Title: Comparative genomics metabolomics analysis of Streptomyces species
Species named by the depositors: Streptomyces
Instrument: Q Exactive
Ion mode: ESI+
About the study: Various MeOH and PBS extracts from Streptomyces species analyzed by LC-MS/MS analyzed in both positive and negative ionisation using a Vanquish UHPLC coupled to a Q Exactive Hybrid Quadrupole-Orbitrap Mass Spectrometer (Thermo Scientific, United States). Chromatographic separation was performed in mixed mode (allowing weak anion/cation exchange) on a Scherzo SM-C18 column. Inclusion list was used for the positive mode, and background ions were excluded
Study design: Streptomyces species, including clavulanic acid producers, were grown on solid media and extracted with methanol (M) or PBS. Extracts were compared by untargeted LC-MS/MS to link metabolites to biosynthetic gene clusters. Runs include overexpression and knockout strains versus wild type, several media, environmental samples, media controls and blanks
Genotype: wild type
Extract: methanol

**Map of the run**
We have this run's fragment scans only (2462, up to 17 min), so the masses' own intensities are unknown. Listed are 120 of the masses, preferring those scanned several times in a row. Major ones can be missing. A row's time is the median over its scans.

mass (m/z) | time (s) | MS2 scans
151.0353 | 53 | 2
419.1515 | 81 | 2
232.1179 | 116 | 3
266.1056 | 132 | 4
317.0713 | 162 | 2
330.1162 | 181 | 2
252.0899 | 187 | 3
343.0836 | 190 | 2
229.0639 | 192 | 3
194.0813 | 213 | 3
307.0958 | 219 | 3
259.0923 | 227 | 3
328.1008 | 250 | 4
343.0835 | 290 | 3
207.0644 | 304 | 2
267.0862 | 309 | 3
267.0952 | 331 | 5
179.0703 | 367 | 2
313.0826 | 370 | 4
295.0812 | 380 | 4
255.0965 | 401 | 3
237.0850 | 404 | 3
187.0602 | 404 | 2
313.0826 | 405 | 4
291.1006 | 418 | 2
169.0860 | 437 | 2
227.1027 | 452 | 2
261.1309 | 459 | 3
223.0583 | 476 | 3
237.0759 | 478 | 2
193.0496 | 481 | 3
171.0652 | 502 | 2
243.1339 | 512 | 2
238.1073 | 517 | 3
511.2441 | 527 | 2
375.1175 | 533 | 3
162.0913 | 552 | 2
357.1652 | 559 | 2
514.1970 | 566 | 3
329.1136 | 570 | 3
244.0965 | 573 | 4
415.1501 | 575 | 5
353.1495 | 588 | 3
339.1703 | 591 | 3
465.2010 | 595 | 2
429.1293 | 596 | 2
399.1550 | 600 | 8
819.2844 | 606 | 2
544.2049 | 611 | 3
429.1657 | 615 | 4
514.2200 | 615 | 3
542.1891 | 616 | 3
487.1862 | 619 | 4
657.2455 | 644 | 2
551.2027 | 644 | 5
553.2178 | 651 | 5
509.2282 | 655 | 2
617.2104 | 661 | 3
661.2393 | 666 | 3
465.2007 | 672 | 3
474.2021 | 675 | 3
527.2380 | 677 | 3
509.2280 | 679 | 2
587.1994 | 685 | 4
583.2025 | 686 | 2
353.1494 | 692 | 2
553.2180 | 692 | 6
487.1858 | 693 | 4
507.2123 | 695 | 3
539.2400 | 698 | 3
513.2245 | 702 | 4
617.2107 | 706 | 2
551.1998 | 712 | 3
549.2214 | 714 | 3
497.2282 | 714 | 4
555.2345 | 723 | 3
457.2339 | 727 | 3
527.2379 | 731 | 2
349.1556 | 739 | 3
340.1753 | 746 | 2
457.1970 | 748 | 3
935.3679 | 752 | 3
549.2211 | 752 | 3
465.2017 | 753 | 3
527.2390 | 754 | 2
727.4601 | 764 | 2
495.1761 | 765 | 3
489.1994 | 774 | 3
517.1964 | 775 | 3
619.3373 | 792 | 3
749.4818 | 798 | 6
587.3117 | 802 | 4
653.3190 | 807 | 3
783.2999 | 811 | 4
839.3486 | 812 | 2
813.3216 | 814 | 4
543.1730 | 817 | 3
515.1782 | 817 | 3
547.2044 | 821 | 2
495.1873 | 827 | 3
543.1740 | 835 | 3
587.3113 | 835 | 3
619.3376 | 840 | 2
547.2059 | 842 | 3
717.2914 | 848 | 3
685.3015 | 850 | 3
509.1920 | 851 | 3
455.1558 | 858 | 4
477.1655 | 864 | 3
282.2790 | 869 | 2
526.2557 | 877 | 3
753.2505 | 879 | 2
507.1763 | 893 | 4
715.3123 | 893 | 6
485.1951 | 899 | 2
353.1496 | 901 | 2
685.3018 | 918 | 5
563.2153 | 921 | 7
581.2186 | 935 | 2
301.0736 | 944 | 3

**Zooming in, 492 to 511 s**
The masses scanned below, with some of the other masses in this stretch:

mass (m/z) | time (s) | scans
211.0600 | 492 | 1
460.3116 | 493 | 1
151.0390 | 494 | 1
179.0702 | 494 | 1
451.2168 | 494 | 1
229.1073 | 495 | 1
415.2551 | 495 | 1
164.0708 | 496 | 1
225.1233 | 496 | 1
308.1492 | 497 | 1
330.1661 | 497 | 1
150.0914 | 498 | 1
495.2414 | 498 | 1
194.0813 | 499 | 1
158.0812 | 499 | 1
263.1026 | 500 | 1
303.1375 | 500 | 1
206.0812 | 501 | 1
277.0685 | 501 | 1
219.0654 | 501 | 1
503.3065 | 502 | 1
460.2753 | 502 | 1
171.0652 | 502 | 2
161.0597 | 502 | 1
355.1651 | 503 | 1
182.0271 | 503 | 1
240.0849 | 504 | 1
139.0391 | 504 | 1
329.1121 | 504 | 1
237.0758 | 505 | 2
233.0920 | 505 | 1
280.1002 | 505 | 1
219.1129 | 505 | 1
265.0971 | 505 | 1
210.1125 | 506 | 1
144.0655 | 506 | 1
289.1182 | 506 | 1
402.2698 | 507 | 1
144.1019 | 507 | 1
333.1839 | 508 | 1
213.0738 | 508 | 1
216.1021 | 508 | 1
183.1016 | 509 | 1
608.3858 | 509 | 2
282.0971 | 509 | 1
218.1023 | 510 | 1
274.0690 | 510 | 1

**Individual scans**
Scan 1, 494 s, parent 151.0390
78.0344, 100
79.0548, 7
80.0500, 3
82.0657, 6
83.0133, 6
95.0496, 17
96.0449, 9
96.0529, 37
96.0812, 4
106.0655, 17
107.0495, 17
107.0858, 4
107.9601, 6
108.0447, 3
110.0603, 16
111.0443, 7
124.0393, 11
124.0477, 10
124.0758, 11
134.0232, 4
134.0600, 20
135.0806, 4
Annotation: The ion is C8H7O3+. A better scan would help confirm this. Much of the strong signal is not assigned to this ion.

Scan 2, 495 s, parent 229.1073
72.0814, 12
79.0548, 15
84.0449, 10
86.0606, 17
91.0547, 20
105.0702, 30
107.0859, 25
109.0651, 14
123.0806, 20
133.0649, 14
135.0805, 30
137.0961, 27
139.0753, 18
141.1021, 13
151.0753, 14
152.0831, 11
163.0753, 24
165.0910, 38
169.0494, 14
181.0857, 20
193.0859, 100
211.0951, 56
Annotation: Likely formula C11H16O5 ([M+H]+, ion C11H17O5+). Estimated probability 0.98.
Peaks:
79.0548 = C6H7+ (loss of C5H10O5)
91.0547 = C7H7+ (loss of C4H10O5)
105.0702 = C8H9+ (loss of C3H8O5)
107.0859 = C8H11+ (loss of C3H6O5)
109.0651 = C7H9O+ (loss of C4H8O4)
123.0806 = C8H11O+ (loss of C3H6O4)
133.0649 = C9H9O+
135.0805 = C9H11O+ (loss of C2H6O4)
137.0961 = C9H13O+ (loss of C2H4O4)
139.0753 = C8H11O2+ (loss of C3H6O3)
151.0753 = C9H11O2+ (loss of C2H6O3)
152.0831 = C9H12O2+•
163.0753 = C10H11O2+
165.0910 = C10H13O2+ (loss of CH2O2 + H2O)
169.0494 = C8H9O4+ (loss of C3H8O)
181.0857 = C10H13O3+ (loss of CH4O2)
193.0859 = C11H13O3+ (loss of 2 H2O)

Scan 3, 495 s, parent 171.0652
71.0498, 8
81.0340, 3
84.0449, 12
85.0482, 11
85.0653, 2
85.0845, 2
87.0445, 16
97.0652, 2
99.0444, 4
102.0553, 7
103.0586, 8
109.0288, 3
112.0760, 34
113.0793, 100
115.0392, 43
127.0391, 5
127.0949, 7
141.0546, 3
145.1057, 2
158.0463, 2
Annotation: Likely formula C8H10O4 ([M+H]+, ion C8H11O4+). Much of the strong signal is not assigned to this ion.

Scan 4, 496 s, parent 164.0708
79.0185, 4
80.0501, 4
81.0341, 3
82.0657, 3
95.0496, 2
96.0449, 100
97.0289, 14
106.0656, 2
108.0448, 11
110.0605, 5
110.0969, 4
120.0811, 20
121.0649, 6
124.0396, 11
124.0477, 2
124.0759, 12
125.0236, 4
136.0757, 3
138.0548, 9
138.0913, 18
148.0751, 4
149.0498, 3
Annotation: The ion is C9H10NO2+. Estimated probability 0.93.
Peaks:
79.0185 = C5H3O+ (loss of C4H7NO)
96.0449 = C5H6NO+ (loss of C4H4O)
97.0289 = C5H5O2+ (loss of C4H5N)
108.0448 = C6H6NO+ (loss of C3H4O)
110.0605 = C6H8NO+ (loss of C3H2O)
120.0811 = C8H10N+ (loss of CO2)
121.0649 = C8H9O+ (loss of HNCO)
124.0396 = C6H6NO2+ (loss of C3H4)
138.0548 = C7H8NO2+ (loss of C2H2)

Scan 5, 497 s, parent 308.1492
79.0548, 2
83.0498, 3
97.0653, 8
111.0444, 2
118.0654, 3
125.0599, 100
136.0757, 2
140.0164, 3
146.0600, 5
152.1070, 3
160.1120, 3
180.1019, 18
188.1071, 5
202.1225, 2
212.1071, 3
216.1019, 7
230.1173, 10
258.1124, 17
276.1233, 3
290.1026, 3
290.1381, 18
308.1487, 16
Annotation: Likely formula C16H21NO5 ([M+H]+, ion C16H22NO5+). Estimated probability 0.84.
Peaks:
97.0653 = C6H9O+
125.0599 = C7H9O2+ (loss of C9H13NO3)
146.0600 = C9H8NO+ (loss of C7H14O4)
180.1019 = C10H14NO2+ (loss of C6H8O3)
188.1071 = C12H14NO+ (loss of C4H8O4)
216.1019 = C13H14NO2+ (loss of C3H8O3)
230.1173 = C14H16NO2+ (loss of C2H6O3)
258.1124 = C15H16NO3+
308.1487 = C16H22NO5+ (precursor)

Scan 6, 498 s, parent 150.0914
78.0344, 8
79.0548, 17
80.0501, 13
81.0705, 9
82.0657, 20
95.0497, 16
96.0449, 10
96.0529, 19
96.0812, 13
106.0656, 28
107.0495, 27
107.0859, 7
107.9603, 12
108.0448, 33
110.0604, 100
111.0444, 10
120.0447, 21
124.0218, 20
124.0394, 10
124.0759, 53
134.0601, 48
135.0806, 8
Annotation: The ion is C9H12NO+. Estimated probability 0.98.
Peaks:
78.0344 = C5H4N+ (loss of C4H8O)
79.0548 = C6H7+ (loss of C3H5NO)
80.0501 = C5H6N+ (loss of C4H6O)
81.0705 = C6H9+ (loss of C3H3NO)
82.0657 = C5H8N+ (loss of C4H4O)
95.0497 = C6H7O+ (loss of C3H5N)
96.0449 = C5H6NO+ (loss of C4H6)
96.0812 = C6H10N+ (loss of C3H2O)
106.0656 = C7H8N+ (loss of C2H4O)
107.0495 = C7H7O+ (loss of C2H5N)
107.0859 = C8H11+ (loss of HNCO)
108.0448 = C6H6NO+ (loss of C3H6)
110.0604 = C6H8NO+ (loss of C3H4)
120.0447 = C7H6NO+ (loss of C2H6)
124.0759 = C7H10NO+ (loss of C2H2)
134.0601 = C8H8NO+ (loss of CH4)

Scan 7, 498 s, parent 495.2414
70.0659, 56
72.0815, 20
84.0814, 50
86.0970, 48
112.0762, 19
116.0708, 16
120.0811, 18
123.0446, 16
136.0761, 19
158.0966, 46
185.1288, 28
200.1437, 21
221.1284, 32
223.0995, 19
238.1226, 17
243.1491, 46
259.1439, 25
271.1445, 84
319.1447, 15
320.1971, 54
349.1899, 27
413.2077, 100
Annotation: Small ions: 158.0966 C11H12N+, 136.0761 C8H10NO+, 123.0446 C7H7O2+, 120.0811 C8H10N+, 116.0708 C5H10NO2+, 112.0762 C6H10NO+, 86.0970 C5H12N+, 84.0814 C5H10N+.

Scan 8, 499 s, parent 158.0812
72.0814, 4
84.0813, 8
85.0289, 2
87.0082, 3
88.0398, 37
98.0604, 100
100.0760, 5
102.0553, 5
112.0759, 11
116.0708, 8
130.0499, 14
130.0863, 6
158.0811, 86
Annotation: The ion is C7H12NO3+. Estimated probability 1.00.
Structure candidates for C7H13NO4 [M+H-H2O]+, most likely first:
CC(CC(=O)O)NC(C)C(=O)O: 13%
not listed: 87%
Peaks:
84.0813 = C5H10N+ (loss of C2H2O3)
88.0398 = C3H6NO2+ (loss of C4H6O)
98.0604 = C5H8NO+ (loss of C2H4O2)
100.0760 = C5H10NO+ (loss of C2H2O2)
102.0553 = C4H8NO2+ (loss of C3H4O)
112.0759 = C6H10NO+ (loss of CH2O2)
116.0708 = C5H10NO2+ (loss of C2H2O)
130.0499 = C5H8NO3+ (loss of C2H4)
130.0863 = C6H12NO2+ (loss of CO)
158.0811 = C7H12NO3+ (precursor)

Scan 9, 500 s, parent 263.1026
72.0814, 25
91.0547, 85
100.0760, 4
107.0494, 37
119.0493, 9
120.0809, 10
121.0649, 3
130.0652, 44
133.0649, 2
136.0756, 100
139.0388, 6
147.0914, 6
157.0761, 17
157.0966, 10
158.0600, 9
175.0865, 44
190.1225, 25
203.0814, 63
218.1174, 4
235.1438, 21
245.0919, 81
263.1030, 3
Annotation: Likely formula C13H14N2O4 ([M+H]+, ion C13H15N2O4+). Estimated probability 0.95.
Structure candidates for C13H14N2O4 [M+H]+, most likely first:
O=C(O)CC1NC(=O)C(Cc2ccccc2)NC1=O: 20%
not listed: 80%
Peaks:
72.0814 = C4H10N+ (loss of C9H5NO4)
91.0547 = C7H7+ (loss of C6H8N2O4)
107.0494 = C7H7O+ (loss of C6H8N2O3)
119.0493 = C8H7O+ (loss of C5H8N2O3)
120.0809 = C8H10N+ (loss of C5H5NO4)
130.0652 = C9H8N+ (loss of C4H7NO4)
136.0756 = C8H10NO+ (loss of C5H5NO3)
139.0388 = C7H7O3+ (loss of C6H8N2O)
147.0914 = C9H11N2+ (loss of C4H4O4)
157.0761 = C10H9N2+ (loss of C3H6O4)
158.0600 = C10H8NO+ (loss of C3H7NO3)
175.0865 = C10H11N2O+ (loss of C3H4O3)
203.0814 = C11H11N2O2+ (loss of C2H4O2)
245.0919 = C13H13N2O3+ (loss of H2O)
263.1030 = C13H15N2O4+ (precursor)

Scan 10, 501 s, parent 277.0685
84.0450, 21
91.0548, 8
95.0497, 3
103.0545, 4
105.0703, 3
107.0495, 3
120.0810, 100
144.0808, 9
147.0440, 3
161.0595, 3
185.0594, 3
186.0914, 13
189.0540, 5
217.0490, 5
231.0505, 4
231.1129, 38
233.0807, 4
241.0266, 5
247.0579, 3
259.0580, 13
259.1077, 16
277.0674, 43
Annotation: Neutral losses: H2O to 259.0580. Small ions: 91.0548 C7H7+, 84.0450 C4H6NO+.

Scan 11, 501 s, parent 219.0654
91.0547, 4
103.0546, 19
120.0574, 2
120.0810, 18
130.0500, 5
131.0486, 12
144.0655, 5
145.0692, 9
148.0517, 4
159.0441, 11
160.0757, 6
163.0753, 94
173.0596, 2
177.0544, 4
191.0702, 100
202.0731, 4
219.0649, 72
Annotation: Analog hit: Bergaptol | O=c1ccc2c(O)c3ccoc3cc2o1 | [M+H]+ | delta +16.0313 | +CH4. Formula C12H10O4, [M+H]+. Treat the relationship as a lead only.
Peaks:
91.0547 = C7H7+ (loss of C5H4O4)
103.0546 = C8H7+ (loss of C4H4O4)
131.0486 = C9H7O+ (loss of C3H4O3)
159.0441 = C10H7O2+ (loss of C2H4O2)
163.0753 = C10H11O2+ (loss of C2O2)
191.0702 = C11H11O3+ (loss of CO)
219.0649 = C12H11O4+ (precursor)

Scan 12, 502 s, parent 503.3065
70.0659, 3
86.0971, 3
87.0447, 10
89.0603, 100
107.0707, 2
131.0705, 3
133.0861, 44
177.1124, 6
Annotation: C22H46O12, seen as [M+H]+. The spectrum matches undecaethylene glycol, OCCOCCOCCOCCOCCOCCOCCOCCOCCOCCOCCO (MSI level 2). Stereochemistry is not determined.
Peaks:
87.0447 = C4H7O2+
89.0603 = C4H9O2+ (*CCOCCO)
107.0707 = C4H11O3+ (*OCCOCCO)
131.0705 = C6H11O3+
133.0861 = C6H13O3+ (*CCOCCOCCO)
177.1124 = C8H17O4+ (*CCOCCOCCOCCO)

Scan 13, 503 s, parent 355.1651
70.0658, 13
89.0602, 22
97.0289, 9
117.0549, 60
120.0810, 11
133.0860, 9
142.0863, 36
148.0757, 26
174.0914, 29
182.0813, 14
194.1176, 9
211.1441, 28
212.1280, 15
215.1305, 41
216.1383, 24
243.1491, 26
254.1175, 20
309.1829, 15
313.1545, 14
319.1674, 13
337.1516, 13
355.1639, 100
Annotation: Likely formula C20H22N2O4 ([M+H]+, ion C20H23N2O4+). Estimated probability 0.72.
Peaks:
70.0658 = C4H8N+
97.0289 = C5H5O2+
117.0549 = C5H9O3+
120.0810 = C8H10N+
142.0863 = C7H12NO2+
148.0757 = C9H10NO+
174.0914 = C11H12NO+ (loss of C9H11NO3)
182.0813 = C9H12NO3+ (loss of C11H11NO)
194.1176 = C11H16NO2+ (loss of C9H7NO2)
212.1280 = C11H18NO3+ (loss of C9H5NO)
215.1305 = C14H17NO+•
216.1383 = C14H18NO+ (loss of C6H5NO3)
243.1491 = C15H19N2O+ (loss of C5H4O3)
254.1175 = C16H16NO2+ (loss of C4H7NO2)
313.1545 = C18H21N2O3+ (loss of C2H2O)
355.1639 = C20H23N2O4+ (precursor)

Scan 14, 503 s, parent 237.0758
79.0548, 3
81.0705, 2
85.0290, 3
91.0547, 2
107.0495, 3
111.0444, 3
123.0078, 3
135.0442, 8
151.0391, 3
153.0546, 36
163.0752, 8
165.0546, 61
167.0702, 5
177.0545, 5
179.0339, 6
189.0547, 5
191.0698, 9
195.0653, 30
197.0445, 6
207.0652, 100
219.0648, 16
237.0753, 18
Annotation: Likely formula C12H12O5 ([M+H]+, ion C12H13O5+). Estimated probability 0.85.
Peaks:
135.0442 = C8H7O2+ (loss of C4H6O3)
153.0546 = C8H9O3+ (loss of C4H4O2)
163.0752 = C10H11O2+ (loss of C2H2O3)
165.0546 = C9H9O3+ (loss of C3H4O2)
167.0702 = C9H11O3+ (loss of C3H2O2)
177.0545 = C10H9O3+ (loss of C2H4O2)
179.0339 = C9H7O4+ (loss of C3H6O)
189.0547 = C11H9O3+ (loss of CH4O2)
191.0698 = C11H11O3+ (loss of CH2O2)
195.0653 = C10H11O4+ (loss of C2H2O)
197.0445 = C9H9O5+ (loss of C3H4)
207.0652 = C11H11O4+ (loss of CH2O)
219.0648 = C12H11O4+ (loss of H2O)
237.0753 = C12H13O5+ (precursor)

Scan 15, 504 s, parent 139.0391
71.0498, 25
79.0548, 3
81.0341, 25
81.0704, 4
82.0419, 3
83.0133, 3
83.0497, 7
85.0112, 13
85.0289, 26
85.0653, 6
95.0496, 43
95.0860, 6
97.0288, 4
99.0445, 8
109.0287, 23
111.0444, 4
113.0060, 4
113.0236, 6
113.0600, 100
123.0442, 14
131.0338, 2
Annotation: The ion is C7H7O3+. Estimated probability 1.00.
Peaks:
81.0341 = C5H5O+ (loss of C2H2O2)
83.0497 = C5H7O+ (loss of C2O2)
85.0289 = C4H5O2+ (loss of C3H2O)
95.0496 = C6H7O+ (loss of CO2)
109.0287 = C6H5O2+ (loss of CH2O)
111.0444 = C6H7O2+ (loss of CO)
113.0236 = C5H5O3+ (loss of C2H2)

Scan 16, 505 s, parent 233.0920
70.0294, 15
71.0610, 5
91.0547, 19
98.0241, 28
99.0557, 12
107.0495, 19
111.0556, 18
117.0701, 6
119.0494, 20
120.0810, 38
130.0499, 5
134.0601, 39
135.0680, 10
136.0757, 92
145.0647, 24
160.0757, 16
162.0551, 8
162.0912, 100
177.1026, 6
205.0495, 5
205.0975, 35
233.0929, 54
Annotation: Ion formula probably C12H13N2O3+. Estimated probability 0.79.
Peaks:
70.0294 = C3H4NO+ (loss of C9H9NO2)
71.0610 = C3H7N2+ (loss of C9H6O3)
91.0547 = C7H7+ (loss of C5H6N2O3)
98.0241 = C4H4NO2+ (loss of C8H9NO)
99.0557 = C4H7N2O+ (loss of C8H6O2)
107.0495 = C7H7O+ (loss of C5H6N2O2)
111.0556 = C5H7N2O+ (loss of C7H6O2)
117.0701 = C9H9+ (loss of C3H4N2O3)
119.0494 = C8H7O+ (loss of C4H6N2O2)
120.0810 = C8H10N+ (loss of C4H3NO3)
130.0499 = C5H8NO3+ (loss of C7H5N)
134.0601 = C8H8NO+ (loss of C4H5NO2)
136.0757 = C8H10NO+ (loss of C4H3NO2)
145.0647 = C10H9O+ (loss of C2H4N2O2)
160.0757 = C10H10NO+ (loss of C2H3NO2)
162.0551 = C9H8NO2+ (loss of C3H5NO)
162.0912 = C10H12NO+ (loss of C2HNO2)
177.1026 = C10H13N2O+ (loss of C2O2)
205.0975 = C11H13N2O2+ (loss of CO)
233.0929 = C12H13N2O3+ (precursor)

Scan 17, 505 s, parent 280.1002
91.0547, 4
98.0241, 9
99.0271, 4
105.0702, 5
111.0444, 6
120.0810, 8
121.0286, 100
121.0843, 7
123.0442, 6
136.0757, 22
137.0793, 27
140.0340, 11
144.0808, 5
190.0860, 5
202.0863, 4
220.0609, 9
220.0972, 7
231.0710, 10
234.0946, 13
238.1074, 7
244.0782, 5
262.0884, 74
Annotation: Likely formula C14H17NO3S ([M+H]+, ion C14H18NO3S+). Estimated probability 0.76.
Peaks:
98.0241 = C4H4NO2+ (loss of C10H14OS)
105.0702 = C8H9+ (loss of C6H9NO3S)
111.0444 = C6H7O2+ (loss of C8H11NOS)
120.0810 = C8H10N+ (loss of C6H8O3S)
121.0286 = C7H5O2+ (loss of C7H13NOS)
123.0442 = C7H7O2+ (loss of C7H11NOS)
136.0757 = C8H10NO+ (loss of C6H8O2S)
140.0340 = C6H6NO3+ (loss of C8H12S)
144.0808 = C10H10N+ (loss of C4H8O3S)
190.0860 = C11H12NO2+ (loss of C3H6OS)
202.0863 = C12H12NO2+ (loss of C2H6OS)
220.0972 = C12H14NO3+ (loss of C2H4S)
234.0946 = C13H16NOS+ (loss of CH2O2)

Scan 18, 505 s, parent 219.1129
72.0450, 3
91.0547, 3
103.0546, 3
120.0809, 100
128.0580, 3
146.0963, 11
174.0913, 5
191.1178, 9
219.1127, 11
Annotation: The ion is C12H15N2O2+. Estimated probability 1.00.
Structure candidates for C12H14N2O2 [M+H]+, most likely first:
Cyclo(L-Phe-Ala), CC1NC(=O)C(Cc2ccccc2)NC1=O: 46%
not listed: 54%
Peaks:
120.0809 = C8H10N+ (loss of C4H5NO2)
146.0963 = C10H12N+ (loss of C2H3NO2)
174.0913 = C11H12NO+ (loss of CH3NO)
191.1178 = C11H15N2O+ (loss of CO)
219.1127 = C12H15N2O2+ (precursor)

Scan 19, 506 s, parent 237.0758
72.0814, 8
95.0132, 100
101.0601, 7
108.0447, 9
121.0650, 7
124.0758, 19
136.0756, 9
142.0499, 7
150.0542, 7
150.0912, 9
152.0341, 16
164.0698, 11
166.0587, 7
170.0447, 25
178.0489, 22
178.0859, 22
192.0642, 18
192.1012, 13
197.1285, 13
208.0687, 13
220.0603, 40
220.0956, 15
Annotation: Ion formula probably C12H13O5+. Much of the strong signal is not assigned to this ion.

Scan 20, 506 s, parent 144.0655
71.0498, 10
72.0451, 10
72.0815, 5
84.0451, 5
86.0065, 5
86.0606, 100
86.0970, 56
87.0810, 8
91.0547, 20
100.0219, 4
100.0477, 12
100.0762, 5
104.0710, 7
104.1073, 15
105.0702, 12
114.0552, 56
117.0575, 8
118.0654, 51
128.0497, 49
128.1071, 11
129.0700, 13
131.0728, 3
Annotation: Likely formula C6H9NO3 ([M+H]+, ion C6H10NO3+). Much of the strong signal is not assigned to this ion.

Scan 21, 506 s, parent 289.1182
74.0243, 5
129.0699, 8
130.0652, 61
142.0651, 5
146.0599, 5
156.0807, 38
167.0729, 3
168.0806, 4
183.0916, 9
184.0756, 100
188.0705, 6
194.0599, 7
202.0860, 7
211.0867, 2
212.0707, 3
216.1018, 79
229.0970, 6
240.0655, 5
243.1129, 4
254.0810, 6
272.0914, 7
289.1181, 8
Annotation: Best formula C15H16N2O4 as [M+H]+; not identified further.
Peaks:
74.0243 = C2H4NO2+
129.0699 = C10H9+ (loss of C5H8N2O4)
130.0652 = C9H8N+ (loss of C6H9NO4)
142.0651 = C10H8N+ (loss of C5H9NO4)
146.0599 = C9H8NO+ (loss of C6H9NO3)
156.0807 = C11H10N+ (loss of C4H7NO4)
168.0806 = C12H10N+ (loss of C3H7NO4)
183.0916 = C12H11N2+ (loss of C3H6O4)
184.0756 = C12H10NO+ (loss of C3H7NO3)
188.0705 = C11H10NO2+ (loss of C4H7NO2)
194.0599 = C13H8NO+
202.0860 = C12H12NO2+ (loss of C3H5NO2)
216.1018 = C13H14NO2+ (loss of C2H3NO2)
229.0970 = C13H13N2O2+ (loss of C2H4O2)
240.0655 = C14H10NO3+
254.0810 = C15H12NO3+ (loss of H2O + NH3)
272.0914 = C15H14NO4+ (loss of NH3)
289.1181 = C15H17N2O4+ (precursor)

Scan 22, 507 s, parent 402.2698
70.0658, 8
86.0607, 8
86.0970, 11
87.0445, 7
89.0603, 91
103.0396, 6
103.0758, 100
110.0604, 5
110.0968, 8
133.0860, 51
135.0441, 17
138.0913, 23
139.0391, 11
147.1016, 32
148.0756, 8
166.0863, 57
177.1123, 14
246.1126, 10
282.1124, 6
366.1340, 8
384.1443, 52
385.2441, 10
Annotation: Ion formula probably C17H40NO9+. Estimated probability 0.75.
Peaks:
87.0445 = C4H7O2+
89.0603 = C4H9O2+
103.0396 = C4H7O3+
103.0758 = C5H11O2+
133.0860 = C6H13O3+
135.0441 = C8H7O2+
139.0391 = C7H7O3+
147.1016 = C7H15O3+
166.0863 = C9H12NO2+
177.1123 = C8H17O4+
385.2441 = C17H37O9+ (loss of NH3)

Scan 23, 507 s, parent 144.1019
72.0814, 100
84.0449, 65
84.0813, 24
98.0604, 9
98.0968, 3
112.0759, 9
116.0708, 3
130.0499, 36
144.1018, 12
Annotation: The ion is C7H14NO2+. Estimated probability 1.00.
Peaks:
72.0814 = C4H10N+ (loss of C3H4O2)
84.0449 = C4H6NO+ (loss of C3H8O)
84.0813 = C5H10N+ (loss of C2H4O2)
98.0604 = C5H8NO+ (loss of C2H6O)
112.0759 = C6H10NO+ (loss of CH4O)
144.1018 = C7H14NO2+ (precursor)

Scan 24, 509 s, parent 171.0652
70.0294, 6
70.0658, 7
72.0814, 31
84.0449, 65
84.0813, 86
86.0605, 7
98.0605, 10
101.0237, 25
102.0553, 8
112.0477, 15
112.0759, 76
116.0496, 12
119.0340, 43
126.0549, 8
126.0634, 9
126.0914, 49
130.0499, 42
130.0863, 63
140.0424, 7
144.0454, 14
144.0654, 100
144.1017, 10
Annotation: Small ions: 130.0499 C5H8NO3+, 126.0549 C6H8NO2+, 119.0340 C4H7O4+, 116.0496 C8H6N+, 102.0553 C4H8NO2+, 101.0237 C4H5O3+, 98.0605 C5H8NO+.

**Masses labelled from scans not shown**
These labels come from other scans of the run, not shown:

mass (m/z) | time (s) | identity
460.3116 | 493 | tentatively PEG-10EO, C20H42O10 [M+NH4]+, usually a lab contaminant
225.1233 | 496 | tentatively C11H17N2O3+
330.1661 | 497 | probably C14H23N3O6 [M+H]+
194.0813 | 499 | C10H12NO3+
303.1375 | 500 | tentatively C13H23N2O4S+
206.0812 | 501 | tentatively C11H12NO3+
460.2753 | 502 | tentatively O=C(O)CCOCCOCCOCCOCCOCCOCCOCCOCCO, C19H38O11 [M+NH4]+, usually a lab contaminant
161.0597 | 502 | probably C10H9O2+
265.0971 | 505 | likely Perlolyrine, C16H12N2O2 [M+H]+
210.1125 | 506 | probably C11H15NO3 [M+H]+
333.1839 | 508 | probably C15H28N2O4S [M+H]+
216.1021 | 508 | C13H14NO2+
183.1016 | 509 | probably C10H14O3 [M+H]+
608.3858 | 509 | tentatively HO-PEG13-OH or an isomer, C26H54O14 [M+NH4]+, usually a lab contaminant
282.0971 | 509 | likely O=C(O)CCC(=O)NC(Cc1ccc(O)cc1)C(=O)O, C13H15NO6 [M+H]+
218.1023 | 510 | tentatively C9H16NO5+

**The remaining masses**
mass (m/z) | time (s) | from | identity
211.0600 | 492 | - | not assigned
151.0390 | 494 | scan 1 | probably C8H7O3+ (the spectrum may be mixed)
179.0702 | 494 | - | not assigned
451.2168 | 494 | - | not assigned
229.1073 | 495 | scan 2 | probably C11H16O5 [M+H]+
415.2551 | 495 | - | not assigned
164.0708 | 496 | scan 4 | C9H10NO2+
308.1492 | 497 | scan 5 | probably C16H21NO5 [M+H]+
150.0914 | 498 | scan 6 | C9H12NO+
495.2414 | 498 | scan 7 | not assigned
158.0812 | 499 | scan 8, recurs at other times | C7H12NO3+ (perhaps background, or a peak's tail)
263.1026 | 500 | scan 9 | probably C13H14N2O4 [M+H]+
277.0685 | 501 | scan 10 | not assigned
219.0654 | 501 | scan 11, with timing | probably [M+H-H2O]+ of the molecule that gives 237.0758 (C12H12O5)
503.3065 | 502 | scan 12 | putatively undecaethylene glycol, C22H46O12 [M+H]+, usually a lab contaminant
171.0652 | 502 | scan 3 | probably C8H10O4 [M+H]+ (the spectrum may be mixed)
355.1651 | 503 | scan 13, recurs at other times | probably C20H22N2O4 [M+H]+ (perhaps background, or a peak's tail)
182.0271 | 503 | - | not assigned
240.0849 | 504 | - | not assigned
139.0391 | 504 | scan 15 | C7H7O3+
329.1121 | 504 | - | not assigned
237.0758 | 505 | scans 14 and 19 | probably C12H12O5 [M+H]+
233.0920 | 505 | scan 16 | tentatively C12H13N2O3+
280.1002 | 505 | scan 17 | probably C14H17NO3S [M+H]+
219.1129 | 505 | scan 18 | C12H15N2O2+
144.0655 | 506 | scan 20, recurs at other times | probably C6H9NO3 [M+H]+ (the spectrum may be mixed) (perhaps background, or a peak's tail)
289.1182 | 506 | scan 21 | probably C15H16N2O4 [M+H]+
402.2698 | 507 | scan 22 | tentatively C17H40NO9+
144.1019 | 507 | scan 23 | C7H14NO2+
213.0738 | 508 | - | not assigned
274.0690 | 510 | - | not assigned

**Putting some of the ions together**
- At 505 s, 2 masses probably come from one molecule, C12H12O5: 237.0758 [M+H]+ and 219.0654 [M+H-H2O]+.